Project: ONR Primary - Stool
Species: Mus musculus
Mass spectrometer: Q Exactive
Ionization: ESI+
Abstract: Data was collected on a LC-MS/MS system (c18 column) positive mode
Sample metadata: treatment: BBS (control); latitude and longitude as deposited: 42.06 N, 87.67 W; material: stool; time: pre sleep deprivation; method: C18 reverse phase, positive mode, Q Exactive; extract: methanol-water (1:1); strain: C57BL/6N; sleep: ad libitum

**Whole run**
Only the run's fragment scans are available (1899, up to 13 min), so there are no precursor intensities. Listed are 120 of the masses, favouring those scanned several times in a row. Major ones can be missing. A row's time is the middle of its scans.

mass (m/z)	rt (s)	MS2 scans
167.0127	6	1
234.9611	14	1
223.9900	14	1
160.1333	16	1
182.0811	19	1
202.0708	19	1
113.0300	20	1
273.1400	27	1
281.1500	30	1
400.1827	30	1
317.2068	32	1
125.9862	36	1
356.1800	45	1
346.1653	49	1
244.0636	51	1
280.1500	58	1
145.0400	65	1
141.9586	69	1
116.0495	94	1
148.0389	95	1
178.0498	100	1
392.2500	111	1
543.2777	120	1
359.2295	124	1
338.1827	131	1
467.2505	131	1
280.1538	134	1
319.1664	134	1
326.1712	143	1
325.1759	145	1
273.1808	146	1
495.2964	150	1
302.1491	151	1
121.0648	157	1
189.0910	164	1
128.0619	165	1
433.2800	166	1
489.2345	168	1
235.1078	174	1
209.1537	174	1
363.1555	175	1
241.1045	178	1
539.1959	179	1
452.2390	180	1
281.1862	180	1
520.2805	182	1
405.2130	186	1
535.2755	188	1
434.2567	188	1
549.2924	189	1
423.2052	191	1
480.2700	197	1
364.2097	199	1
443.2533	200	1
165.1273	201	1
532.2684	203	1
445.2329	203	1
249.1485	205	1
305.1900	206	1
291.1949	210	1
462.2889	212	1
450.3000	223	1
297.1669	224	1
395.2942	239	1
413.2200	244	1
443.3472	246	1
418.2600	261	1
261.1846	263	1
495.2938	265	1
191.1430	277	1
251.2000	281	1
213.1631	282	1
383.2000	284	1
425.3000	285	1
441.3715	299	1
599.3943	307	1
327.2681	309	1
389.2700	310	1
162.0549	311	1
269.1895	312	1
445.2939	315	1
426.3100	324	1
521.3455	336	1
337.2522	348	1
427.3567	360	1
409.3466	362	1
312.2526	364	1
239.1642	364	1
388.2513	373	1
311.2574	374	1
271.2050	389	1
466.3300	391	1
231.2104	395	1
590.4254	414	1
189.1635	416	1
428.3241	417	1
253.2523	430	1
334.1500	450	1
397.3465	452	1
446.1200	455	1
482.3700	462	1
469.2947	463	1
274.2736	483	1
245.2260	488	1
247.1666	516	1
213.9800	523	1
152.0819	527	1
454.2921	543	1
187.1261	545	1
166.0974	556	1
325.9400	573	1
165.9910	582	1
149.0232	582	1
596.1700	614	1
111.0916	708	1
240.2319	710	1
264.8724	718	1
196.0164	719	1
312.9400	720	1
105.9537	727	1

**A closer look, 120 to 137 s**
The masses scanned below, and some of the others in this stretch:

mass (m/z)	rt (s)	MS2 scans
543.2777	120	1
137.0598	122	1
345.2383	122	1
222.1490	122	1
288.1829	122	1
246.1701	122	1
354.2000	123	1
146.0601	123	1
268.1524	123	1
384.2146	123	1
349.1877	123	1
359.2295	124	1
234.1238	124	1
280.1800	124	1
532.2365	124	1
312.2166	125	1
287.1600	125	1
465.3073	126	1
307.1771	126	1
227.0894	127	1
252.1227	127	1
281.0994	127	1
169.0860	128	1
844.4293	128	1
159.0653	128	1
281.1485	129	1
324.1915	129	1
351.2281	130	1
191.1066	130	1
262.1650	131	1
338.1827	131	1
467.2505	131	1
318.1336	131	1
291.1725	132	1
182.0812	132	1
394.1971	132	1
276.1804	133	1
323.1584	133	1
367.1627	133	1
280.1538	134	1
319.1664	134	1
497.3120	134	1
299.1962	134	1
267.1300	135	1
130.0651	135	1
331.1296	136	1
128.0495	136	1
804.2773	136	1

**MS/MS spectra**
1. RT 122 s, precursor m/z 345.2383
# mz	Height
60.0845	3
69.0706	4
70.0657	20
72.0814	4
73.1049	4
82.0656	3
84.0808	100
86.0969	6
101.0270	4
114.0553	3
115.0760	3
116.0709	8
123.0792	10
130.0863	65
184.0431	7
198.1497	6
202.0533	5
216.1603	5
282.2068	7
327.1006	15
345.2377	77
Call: Ion C17H33N2O5+, likely [M+H]+ of C17H32N2O5; structure open. (p = 0.80).
Peak assignments: 70.0657 = C4H8N+; 72.0814 = C4H10N+; 84.0808 = C5H10N+; 86.0969 = C5H12N+; 116.0709 = C5H10NO2+; 130.0863 = C6H12NO2+; 198.1497 = C11H20NO2+; 216.1603 = C11H22NO3+; 282.2068 = C16H28NO3+; 345.2377 = C17H33N2O5+ precursor
Possible structures for C17H32N2O5 [M+H]+ (probability): NCCCCC(NC(=O)CCCCCCCCCC(=O)O)C(=O)O (in silico) 0.15; something else 0.85

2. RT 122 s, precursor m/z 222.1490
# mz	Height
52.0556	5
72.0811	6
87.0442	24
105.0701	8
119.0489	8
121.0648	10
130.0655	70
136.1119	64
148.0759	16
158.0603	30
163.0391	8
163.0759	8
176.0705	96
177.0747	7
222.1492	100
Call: Best ion formula, uncertain: C13H20NO2+. This spectrum alone may not be enough to confirm it.

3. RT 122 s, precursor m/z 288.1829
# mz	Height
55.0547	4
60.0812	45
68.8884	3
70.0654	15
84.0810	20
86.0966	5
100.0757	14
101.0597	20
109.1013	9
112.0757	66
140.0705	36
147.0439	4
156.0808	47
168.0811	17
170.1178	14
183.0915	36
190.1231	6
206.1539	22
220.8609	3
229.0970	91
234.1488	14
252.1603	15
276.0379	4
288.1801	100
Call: Fragments with one fitting formula: 112.0757 C6H10NO+, 109.1013 C8H13+, 100.0757 C5H10NO+, 86.0966 C5H12N+, 84.0810 C5H10N+, 70.0654 C4H8N+, 60.0812 C3H10N+.

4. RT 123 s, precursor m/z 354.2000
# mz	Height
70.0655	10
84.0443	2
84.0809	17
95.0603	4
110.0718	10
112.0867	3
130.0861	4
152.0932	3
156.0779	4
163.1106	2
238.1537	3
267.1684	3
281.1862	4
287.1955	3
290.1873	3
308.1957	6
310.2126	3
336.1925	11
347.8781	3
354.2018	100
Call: Mass differences fit CH2O2 to 308.1957. Fragments with one fitting formula: 152.0932 C6H10N5+, 130.0861 C6H12NO2+, 112.0867 C5H10N3+, 95.0603 C5H7N2+, 84.0809 C5H10N+, 84.0443 C4H6NO+, 70.0655 C4H8N+.

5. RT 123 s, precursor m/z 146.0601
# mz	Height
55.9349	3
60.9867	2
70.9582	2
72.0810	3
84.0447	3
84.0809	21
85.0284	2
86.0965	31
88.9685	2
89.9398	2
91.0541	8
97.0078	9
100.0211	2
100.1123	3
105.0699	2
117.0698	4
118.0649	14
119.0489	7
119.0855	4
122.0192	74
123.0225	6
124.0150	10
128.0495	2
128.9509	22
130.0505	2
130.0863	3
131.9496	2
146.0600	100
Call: Best ion formula, uncertain: C9H8NO+. This spectrum alone may not be enough to confirm it. Some main peaks are unassigned, so the spectrum may be mixed.

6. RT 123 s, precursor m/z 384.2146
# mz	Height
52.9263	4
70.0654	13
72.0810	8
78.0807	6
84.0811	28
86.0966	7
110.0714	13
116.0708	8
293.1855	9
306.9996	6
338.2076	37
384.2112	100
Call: Ion C18H30N3O6+, likely [M+H]+ of C18H29N3O6; structure open. (p = 0.73).
Peak assignments: 70.0654 = C4H8N+; 72.0810 = C4H10N+; 84.0811 = C5H10N+; 86.0966 = C5H12N+; 110.0714 = C5H8N3+; 116.0708 = C5H10NO2+; 293.1855 = C16H25N2O3+; 338.2076 = C17H28N3O4+; 384.2112 = C18H30N3O6+ precursor
Possible structures for C18H29N3O6 [M+H]+ (probability): O=C(O)CCCCCCCCCC(O)C(=O)NC(Cc1cnc[nH]1)C(=O)O (in silico) 0.12; O=C(CCCCCCCC(=O)OCCCO)NC(Cc1c[nH]cn1)C(=O)O (in silico) 0.03; something else 0.85

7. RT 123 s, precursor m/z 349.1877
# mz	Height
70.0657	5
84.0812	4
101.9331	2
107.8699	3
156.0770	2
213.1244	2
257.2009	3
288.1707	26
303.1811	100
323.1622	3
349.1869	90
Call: Formula candidates: C17H25N4O4+, score 0.21.

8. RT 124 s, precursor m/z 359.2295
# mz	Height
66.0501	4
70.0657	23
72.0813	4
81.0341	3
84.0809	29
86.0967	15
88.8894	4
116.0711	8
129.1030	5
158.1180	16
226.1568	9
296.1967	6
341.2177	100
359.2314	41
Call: Best ion formula, uncertain: C16H31N4O5+. This spectrum alone may not be enough to confirm it. (p = 0.66).
Peak assignments: 70.0657 = C4H8N+; 72.0813 = C4H10N+; 84.0809 = C5H10N+; 86.0967 = C5H12N+; 116.0711 = C5H10NO2+; 129.1030 = C6H13N2O+; 158.1180 = C8H16NO2+; 296.1967 = C15H26N3O3+; 341.2177 = C16H29N4O4+; 359.2314 = C16H31N4O5+ precursor
Possible structures for C16H30N4O5 [M+H]+ (probability): Gln-Val-Leu, CC(C)CC(NC(=O)C(NC(=O)C(N)CCC(N)=O)C(C)C)C(=O)O 0.10; something else 0.90

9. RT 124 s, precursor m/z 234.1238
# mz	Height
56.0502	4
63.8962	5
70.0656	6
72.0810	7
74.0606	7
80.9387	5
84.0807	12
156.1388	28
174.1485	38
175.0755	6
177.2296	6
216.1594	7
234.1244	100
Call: Best ion formula, uncertain: C12H16N3O2+. This spectrum alone may not be enough to confirm it.

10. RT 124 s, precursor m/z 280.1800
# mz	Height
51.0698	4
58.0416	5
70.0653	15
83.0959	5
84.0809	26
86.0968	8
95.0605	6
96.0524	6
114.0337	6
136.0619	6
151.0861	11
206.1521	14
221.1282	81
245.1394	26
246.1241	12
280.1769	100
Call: Fragments with one fitting formula: 95.0605 C5H7N2+, 86.0968 C5H12N+, 84.0809 C5H10N+, 70.0653 C4H8N+.

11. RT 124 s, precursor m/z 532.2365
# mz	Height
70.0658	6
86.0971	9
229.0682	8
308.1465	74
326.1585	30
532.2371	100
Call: Formula candidates: C28H38NO7S+, score 0.69. If C28H38NO7S+: peaks explained: 308.1465 C20H22NS+, 229.0682 C14H13OS+, 86.0971 C5H12N+, 70.0658 C4H8N+.

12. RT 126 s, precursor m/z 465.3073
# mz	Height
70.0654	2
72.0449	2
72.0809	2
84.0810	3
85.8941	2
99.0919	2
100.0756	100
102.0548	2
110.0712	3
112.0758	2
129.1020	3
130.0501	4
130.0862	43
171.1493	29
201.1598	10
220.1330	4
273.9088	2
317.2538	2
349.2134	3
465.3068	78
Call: Formula candidates: C24H41N4O5+, score 0.20. Fragments with one fitting formula: 171.1493 C9H19N2O+, 130.0862 C6H12NO2+, 100.0756 C5H10NO+.

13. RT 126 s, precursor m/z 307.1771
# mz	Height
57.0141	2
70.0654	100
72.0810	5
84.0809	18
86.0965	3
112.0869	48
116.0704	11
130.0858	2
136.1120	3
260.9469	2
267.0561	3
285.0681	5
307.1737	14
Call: Formula candidates: C15H23N4O3+, score 0.18. Fragments with one fitting formula: 116.0704 C5H10NO2+, 112.0869 C5H10N3+, 84.0809 C5H10N+, 70.0654 C4H8N+.

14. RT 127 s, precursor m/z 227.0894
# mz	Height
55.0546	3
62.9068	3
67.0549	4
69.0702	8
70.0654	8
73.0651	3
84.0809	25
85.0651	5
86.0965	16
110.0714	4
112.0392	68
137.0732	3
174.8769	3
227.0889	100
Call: Fragments with one fitting formula: 110.0714 C5H8N3+, 85.0651 C5H9O+, 84.0809 C5H10N+, 70.0654 C4H8N+, 69.0702 C5H9+, 67.0549 C5H7+.

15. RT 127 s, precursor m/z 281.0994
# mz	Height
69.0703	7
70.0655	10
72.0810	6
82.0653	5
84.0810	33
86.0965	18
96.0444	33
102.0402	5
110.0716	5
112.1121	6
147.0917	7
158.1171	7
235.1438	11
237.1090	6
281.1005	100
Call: Mass differences fit CO2 to 237.1090. Fragments with one fitting formula: 147.0917 C9H11N2+, 96.0444 C5H6NO+, 86.0965 C5H12N+, 84.0810 C5H10N+, 82.0653 C5H8N+, 72.0810 C4H10N+, 70.0655 C4H8N+, 69.0703 C5H9+.

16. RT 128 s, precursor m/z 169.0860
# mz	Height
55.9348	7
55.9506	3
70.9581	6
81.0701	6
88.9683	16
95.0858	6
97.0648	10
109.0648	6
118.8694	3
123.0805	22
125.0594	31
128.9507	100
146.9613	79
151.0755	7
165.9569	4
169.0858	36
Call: Ion formula C9H13O3+; adduct and structure open. Another ion of the same compound would help confirm this. Some main peaks are unassigned, so the spectrum may be mixed.

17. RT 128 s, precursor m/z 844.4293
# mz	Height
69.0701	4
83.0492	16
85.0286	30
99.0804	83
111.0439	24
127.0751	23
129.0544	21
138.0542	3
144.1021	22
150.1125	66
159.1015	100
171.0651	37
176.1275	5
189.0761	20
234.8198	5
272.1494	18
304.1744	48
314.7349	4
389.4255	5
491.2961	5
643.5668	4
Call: Fragments with one fitting formula: 159.1015 C8H15O3+, 150.1125 C6H16NO3+, 144.1021 C7H14NO2+, 129.0544 C6H9O3+, 111.0439 C6H7O2+, 99.0804 C6H11O+, 85.0286 C4H5O2+, 83.0492 C5H7O+.

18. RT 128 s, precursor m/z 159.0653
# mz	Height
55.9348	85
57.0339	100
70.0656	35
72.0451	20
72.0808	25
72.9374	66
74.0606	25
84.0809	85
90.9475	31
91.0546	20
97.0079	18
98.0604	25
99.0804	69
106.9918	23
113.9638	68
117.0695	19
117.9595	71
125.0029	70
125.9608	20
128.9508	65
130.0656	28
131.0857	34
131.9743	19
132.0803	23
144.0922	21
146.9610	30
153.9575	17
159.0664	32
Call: Fragments with one fitting formula: 99.0804 C6H11O+, 98.0604 C5H8NO+, 91.0546 C7H7+, 57.0339 C3H5O+.

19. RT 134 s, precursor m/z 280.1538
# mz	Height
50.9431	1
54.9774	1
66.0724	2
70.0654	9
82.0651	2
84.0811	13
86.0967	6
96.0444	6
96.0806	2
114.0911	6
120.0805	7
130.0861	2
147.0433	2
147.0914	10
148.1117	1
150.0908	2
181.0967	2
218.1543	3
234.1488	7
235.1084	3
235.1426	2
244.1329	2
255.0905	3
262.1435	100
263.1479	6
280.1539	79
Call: Ion formula C15H22NO4+; adduct and structure open. (p = 0.99).
Peak assignments: 70.0654 = C4H8N+; 84.0811 = C5H10N+; 86.0967 = C5H12N+; 96.0444 = C5H6NO+; 114.0911 = C6H12NO+; 120.0805 = C8H10N+; 234.1488 = C14H20NO2+; 262.1435 = C15H20NO3+; 280.1539 = C15H22NO4+ precursor

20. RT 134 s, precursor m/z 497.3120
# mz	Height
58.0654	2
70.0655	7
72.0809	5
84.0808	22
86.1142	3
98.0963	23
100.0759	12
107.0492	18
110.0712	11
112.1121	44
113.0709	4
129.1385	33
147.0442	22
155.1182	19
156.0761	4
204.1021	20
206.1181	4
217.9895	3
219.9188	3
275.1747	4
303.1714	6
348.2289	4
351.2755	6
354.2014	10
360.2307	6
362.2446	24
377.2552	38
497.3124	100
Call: Ion C28H41N4O4+, likely [M+H]+ of C28H40N4O4; structure open. (p = 0.93).
Peak assignments: 58.0654 = C3H8N+; 70.0655 = C4H8N+; 72.0809 = C4H10N+; 84.0808 = C5H10N+; 98.0963 = C6H12N+; 100.0759 = C5H10NO+; 107.0492 = C7H7O+; 110.0712 = C5H8N3+; 112.1121 = C7H14N+; 113.0709 = C5H9N2O+; 129.1385 = C7H17N2+; 147.0442 = C9H7O2+; 155.1182 = C8H15N2O+; 156.0761 = C6H10N3O2+; 204.1021 = C12H14NO2+; 206.1181 = C12H16NO2+; 275.1747 = C16H23N2O2+; 303.1714 = C17H23N2O3+; 348.2289 = C19H30N3O3+; 351.2755 = C19H35N4O2+; 362.2446 = C20H32N3O3+; 377.2552 = C20H33N4O3+; 497.3124 = C28H41N4O4+ precursor
Possible structures for C28H40N4O4 [M+H]+ (probability): O=C1CC(c2ccc(O)cc2)NCCCNCCCCN(C(=O)CCc2ccc(O)cc2)CCCN1 (in silico) 0.20; something else 0.80

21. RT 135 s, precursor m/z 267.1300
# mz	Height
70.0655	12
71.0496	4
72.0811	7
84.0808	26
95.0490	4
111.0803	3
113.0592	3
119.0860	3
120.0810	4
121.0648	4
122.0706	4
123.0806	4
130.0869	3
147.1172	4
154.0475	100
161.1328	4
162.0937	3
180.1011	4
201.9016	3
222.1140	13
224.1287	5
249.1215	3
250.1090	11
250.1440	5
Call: Fragments with one fitting formula: 84.0808 C5H10N+, 72.0811 C4H10N+, 70.0655 C4H8N+.

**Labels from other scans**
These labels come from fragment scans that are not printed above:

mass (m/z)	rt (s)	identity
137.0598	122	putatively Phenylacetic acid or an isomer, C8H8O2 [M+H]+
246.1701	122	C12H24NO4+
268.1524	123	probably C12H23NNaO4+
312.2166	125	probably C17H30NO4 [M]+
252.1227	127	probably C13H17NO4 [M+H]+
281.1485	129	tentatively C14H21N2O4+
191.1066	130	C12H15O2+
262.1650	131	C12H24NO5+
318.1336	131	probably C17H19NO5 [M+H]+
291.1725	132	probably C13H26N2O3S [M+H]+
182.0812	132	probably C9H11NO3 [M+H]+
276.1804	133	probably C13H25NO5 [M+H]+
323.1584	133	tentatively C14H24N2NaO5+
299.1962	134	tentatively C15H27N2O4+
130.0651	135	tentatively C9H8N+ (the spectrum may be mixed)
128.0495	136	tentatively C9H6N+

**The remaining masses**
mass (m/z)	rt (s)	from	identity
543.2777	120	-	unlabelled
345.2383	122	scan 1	probably C17H32N2O5 [M+H]+
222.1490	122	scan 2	tentatively C13H20NO2+
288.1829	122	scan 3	unlabelled
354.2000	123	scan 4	unlabelled
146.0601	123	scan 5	tentatively C9H8NO+ (the spectrum may be mixed)
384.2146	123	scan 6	probably C18H29N3O6 [M+H]+
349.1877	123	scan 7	unlabelled
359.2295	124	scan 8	tentatively C16H31N4O5+
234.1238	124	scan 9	tentatively C12H16N3O2+
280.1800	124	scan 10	unlabelled
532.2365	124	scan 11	unlabelled
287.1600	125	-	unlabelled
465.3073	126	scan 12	unlabelled
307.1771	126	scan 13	unlabelled
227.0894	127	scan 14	unlabelled
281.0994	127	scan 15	unlabelled
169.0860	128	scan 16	probably C9H13O3+ (the spectrum may be mixed)
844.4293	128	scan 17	unlabelled
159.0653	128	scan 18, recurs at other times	unlabelled (perhaps background, or a peak's tail)
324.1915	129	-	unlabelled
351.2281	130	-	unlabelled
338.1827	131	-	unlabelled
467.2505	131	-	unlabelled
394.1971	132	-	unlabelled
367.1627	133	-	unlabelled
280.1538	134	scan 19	C15H22NO4+
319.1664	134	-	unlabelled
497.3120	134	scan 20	probably C28H40N4O4 [M+H]+
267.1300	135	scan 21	unlabelled
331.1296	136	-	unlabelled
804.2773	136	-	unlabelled